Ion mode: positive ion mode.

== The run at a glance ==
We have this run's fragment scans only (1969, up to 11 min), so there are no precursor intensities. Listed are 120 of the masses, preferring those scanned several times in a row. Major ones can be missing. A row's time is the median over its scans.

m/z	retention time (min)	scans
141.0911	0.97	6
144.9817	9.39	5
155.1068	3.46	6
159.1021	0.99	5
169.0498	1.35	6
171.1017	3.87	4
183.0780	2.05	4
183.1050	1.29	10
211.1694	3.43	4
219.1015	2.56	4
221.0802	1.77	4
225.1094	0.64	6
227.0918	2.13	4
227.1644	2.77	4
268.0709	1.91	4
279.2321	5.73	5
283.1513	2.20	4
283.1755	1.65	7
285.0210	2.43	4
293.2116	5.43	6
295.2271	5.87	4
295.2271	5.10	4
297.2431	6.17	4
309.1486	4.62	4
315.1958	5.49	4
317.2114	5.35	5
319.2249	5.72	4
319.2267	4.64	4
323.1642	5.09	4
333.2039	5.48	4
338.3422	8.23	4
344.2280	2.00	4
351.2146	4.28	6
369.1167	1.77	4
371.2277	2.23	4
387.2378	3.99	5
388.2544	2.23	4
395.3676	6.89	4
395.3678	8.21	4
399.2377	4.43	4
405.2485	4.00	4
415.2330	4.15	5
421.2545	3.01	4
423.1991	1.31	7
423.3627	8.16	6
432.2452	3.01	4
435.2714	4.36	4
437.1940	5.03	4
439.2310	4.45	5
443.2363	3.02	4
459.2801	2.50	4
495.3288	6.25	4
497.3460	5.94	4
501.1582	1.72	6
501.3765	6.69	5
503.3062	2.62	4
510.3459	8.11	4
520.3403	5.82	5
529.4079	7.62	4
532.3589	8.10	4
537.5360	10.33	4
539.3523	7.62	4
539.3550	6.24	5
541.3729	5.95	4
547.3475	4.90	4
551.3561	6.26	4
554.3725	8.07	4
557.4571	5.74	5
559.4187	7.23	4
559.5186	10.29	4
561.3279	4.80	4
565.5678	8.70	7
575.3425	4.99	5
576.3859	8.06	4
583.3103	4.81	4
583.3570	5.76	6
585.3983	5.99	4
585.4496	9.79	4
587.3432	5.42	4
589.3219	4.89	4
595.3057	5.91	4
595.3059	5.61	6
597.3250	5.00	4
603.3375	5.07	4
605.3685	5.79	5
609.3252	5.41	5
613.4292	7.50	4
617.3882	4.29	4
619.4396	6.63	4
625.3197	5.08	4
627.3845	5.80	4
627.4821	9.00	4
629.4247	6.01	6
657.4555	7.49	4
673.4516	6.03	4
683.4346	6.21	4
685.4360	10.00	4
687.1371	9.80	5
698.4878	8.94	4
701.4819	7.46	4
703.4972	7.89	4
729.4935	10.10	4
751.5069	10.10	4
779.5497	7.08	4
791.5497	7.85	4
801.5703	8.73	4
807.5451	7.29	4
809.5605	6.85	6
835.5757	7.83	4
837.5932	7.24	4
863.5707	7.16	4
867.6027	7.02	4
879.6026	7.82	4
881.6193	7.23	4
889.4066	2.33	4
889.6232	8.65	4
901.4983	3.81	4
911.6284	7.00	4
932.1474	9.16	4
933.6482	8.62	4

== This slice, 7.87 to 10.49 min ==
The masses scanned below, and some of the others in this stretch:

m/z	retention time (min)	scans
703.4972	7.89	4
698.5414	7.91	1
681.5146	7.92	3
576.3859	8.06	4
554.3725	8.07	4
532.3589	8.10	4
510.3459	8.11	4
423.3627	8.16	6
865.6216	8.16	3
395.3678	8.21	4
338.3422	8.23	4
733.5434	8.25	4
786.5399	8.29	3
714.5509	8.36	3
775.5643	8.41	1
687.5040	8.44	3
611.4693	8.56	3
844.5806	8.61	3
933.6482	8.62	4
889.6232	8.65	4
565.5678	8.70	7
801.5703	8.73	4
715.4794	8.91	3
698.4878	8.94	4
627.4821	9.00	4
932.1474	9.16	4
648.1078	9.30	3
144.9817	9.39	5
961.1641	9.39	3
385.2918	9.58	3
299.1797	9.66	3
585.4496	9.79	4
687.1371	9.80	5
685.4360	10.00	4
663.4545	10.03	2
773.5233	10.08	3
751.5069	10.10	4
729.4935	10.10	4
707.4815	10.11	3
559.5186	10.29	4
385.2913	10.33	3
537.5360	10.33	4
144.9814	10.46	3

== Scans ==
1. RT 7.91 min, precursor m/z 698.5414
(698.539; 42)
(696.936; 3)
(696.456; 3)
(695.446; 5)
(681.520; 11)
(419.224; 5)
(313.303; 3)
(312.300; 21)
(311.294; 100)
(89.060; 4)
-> Best ion formula, uncertain: C36H76NO11+. This ion alone may not settle the call.
Peak assignments:
  m/z 311.294 C20H39O2+
  m/z 698.539 C36H76NO11+ (precursor)

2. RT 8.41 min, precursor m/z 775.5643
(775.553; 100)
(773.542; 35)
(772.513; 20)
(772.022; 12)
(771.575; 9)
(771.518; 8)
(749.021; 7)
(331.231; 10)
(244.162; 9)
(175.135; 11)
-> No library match. No confident formula.

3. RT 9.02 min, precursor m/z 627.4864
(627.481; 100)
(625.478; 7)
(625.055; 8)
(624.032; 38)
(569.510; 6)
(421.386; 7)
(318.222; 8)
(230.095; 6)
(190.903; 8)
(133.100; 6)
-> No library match. No confident formula.

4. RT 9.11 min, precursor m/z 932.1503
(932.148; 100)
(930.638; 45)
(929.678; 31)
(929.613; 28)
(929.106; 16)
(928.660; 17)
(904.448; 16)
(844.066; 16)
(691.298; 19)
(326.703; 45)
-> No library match. No confident formula.

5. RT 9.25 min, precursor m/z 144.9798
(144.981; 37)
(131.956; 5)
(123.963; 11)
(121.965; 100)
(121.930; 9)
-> Reads as inorganic or metal-containing ion.

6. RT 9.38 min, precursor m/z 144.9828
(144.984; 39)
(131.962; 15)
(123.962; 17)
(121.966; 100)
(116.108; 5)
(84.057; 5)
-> Best ion formula, uncertain: C5H2N2NaS+. This scan alone may not settle the call. Much of the strong signal is not assigned to this ion.

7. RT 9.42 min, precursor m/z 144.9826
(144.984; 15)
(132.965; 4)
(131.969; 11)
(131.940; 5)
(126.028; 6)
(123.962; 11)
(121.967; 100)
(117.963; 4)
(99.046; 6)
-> Reads as inorganic or metal-containing ion.

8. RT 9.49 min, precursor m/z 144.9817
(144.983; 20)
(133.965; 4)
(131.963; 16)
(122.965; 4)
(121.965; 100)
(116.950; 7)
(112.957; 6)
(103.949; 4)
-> Reads as inorganic or metal-containing ion.

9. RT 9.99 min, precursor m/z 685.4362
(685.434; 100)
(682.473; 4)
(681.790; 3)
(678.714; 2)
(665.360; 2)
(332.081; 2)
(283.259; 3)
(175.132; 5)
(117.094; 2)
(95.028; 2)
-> Ion formula C42H63NaO4P+; adduct and structure open. This ion alone may not settle the call.

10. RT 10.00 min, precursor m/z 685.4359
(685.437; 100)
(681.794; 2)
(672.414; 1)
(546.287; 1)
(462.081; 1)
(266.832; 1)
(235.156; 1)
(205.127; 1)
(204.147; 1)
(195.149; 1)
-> Ion formula C42H63NaO4P+; adduct and structure open. This ion alone may not settle the call.

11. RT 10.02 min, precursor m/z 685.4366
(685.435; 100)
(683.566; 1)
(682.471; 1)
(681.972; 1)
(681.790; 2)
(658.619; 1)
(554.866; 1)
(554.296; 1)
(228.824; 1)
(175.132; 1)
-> Ion formula C42H63NaO4P+; adduct and structure open. This ion alone may not settle the call.

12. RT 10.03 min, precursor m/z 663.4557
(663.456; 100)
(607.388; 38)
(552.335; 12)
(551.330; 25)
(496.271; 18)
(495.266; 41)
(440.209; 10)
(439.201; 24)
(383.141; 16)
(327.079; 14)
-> Likely Tris(2,4-di-tert-butylphenyl)phosphate, CC(C)(C)c1ccc(OP(=O)(Oc2ccc(C(C)(C)C)cc2C(C)(C)C)Oc2ccc(C(C)(C)C)cc2C(C)(C)C)c(C(C)(C)C)c1 (C42H63O4P, [M+H]+).

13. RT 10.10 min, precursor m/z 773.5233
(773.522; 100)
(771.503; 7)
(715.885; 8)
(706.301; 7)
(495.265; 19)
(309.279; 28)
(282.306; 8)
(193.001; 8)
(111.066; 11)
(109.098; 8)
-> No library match. No confident formula. By mass alone: 111.066 C4H7N4+.

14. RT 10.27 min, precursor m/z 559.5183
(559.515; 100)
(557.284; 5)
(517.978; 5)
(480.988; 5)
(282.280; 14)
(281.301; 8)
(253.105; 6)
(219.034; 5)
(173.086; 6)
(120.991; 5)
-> Best ion formula, uncertain: C34H68N2NaO2+. This ion alone may not settle the call.

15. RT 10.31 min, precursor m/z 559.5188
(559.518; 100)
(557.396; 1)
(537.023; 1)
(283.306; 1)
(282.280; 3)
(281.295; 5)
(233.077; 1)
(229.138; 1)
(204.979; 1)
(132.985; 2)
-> Best ion formula, uncertain: C34H68N2NaO2+. This ion alone may not settle the call.

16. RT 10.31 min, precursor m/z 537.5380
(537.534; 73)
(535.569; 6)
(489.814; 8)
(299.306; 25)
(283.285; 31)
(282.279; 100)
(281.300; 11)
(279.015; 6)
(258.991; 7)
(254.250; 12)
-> Likely formula C34H68N2O2 ([M+H]+, ion C34H69N2O2+). This scan alone may not settle the call.
Peak assignments:
  m/z 282.279 C18H36NO+
  m/z 299.306 C18H39N2O+
  m/z 537.534 C34H69N2O2+ (precursor)
Possible structures for C34H68N2O2 [M+H]+ (probability):
  0.17 N-[2-(hexadecanoylamino)ethyl]hexadecanamide, CCCCCCCCCCCCCCCC(=O)NCCNC(=O)CCCCCCCCCCCCCCC
  0.06 2-hexyl-N-[2-(2-hexyldecanoylamino)ethyl]decanamide, CCCCCCCCC(CCCCCC)C(=O)NCCNC(=O)C(CCCCCC)CCCCCCCC
  0.77 none of these

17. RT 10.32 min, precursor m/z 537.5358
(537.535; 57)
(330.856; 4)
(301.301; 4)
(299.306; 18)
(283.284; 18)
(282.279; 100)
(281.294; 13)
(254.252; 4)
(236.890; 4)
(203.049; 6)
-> [M+H]+ of C34H68N2O2; a weak lead is N-[2-(hexadecanoylamino)ethyl]hexadecanamide, CCCCCCCCCCCCCCCC(=O)NCCNC(=O)CCCCCCCCCCCCCCC or something close to it. Class: Fatty Acyls.
Peak assignments:
  m/z 281.294 C18H37N2+
  m/z 282.279 C18H36NO+
  m/z 299.306 C18H39N2O+

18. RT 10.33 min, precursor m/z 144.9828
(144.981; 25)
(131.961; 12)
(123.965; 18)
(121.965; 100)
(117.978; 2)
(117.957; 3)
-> Reads as inorganic or metal-containing ion.

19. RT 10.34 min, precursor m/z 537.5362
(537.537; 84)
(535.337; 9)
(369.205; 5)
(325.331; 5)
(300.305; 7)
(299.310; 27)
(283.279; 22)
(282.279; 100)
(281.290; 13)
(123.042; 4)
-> [M+H]+ of C34H68N2O2; a weak lead is N-[2-(hexadecanoylamino)ethyl]hexadecanamide, CCCCCCCCCCCCCCCC(=O)NCCNC(=O)CCCCCCCCCCCCCCC or something close to it. Class: Fatty Acyls. This scan alone may not settle the call.
Peak assignments:
  m/z 282.279 C18H36NO+
  m/z 537.537 C34H69N2O2+ (precursor)

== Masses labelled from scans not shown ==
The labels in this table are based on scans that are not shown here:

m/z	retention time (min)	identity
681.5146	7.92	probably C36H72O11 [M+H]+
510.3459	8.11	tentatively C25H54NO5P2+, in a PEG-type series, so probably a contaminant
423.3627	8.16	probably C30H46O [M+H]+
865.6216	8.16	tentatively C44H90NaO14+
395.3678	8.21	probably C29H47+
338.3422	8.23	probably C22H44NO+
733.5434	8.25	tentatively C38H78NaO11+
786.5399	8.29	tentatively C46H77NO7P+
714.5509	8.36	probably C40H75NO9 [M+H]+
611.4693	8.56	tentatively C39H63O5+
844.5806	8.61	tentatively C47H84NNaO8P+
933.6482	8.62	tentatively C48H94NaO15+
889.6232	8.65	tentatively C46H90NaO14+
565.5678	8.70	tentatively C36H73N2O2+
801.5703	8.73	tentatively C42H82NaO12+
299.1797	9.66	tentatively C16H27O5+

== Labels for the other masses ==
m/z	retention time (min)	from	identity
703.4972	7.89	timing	probably [M+Na]+ of the molecule that gives 681.5146 (C36H72O11)
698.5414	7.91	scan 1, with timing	probably [M+NH4]+ of the molecule that gives 681.5146 (C36H72O11)
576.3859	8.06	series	likely a PEG-type polymer or detergent, one of a series with steps of C2H4O
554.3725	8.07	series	likely a PEG-type polymer or detergent, one of a series with steps of C2H4O
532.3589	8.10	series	likely a PEG-type polymer or detergent, one of a series with steps of C2H4O
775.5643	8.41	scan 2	unknown
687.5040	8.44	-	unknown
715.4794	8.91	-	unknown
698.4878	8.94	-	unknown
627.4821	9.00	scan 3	unknown
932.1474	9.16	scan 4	unknown
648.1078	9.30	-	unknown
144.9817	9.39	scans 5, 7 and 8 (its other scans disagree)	probably an inorganic or metal-containing ion
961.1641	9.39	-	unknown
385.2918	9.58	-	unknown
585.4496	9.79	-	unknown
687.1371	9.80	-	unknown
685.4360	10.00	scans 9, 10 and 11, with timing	probably [M+Na]+ of the molecule that gives 663.4545 (likely Tris(2,4-di-tert-butylphenyl)phosphate), usually a lab contaminant
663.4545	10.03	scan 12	likely Tris(2,4-di-tert-butylphenyl)phosphate, C42H63O4P [M+H]+, usually a lab contaminant
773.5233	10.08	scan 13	unknown
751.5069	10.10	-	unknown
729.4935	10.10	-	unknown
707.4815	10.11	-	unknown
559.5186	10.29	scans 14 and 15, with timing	probably [M+Na]+ of the molecule that gives 537.5360 (tentatively N-[2-(hexadecanoylamino)ethyl]hexadecanamide or an isomer), usually a lab contaminant
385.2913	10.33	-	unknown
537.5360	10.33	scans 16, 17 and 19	tentatively N-[2-(hexadecanoylamino)ethyl]hexadecanamide or an isomer, C34H68N2O2 [M+H]+, usually a lab contaminant
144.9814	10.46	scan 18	probably an inorganic or metal-containing ion

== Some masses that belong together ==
- At 7.92 min, 3 masses probably come from one molecule, C36H72O11: 681.5146 [M+H]+, 703.4972 [M+Na]+ and 698.5414 [M+NH4]+.
- At 10.03 min, 2 masses probably come from one molecule, likely Tris(2,4-di-tert-butylphenyl)phosphate (C42H63O4P), usually a lab contaminant: 663.4545 [M+H]+ and 685.4360 [M+Na]+.
- At 10.33 min, 2 masses probably come from one molecule, tentatively N-[2-(hexadecanoylamino)ethyl]hexadecanamide or an isomer (C34H68N2O2), usually a lab contaminant: 537.5360 [M+H]+ and 559.5186 [M+Na]+.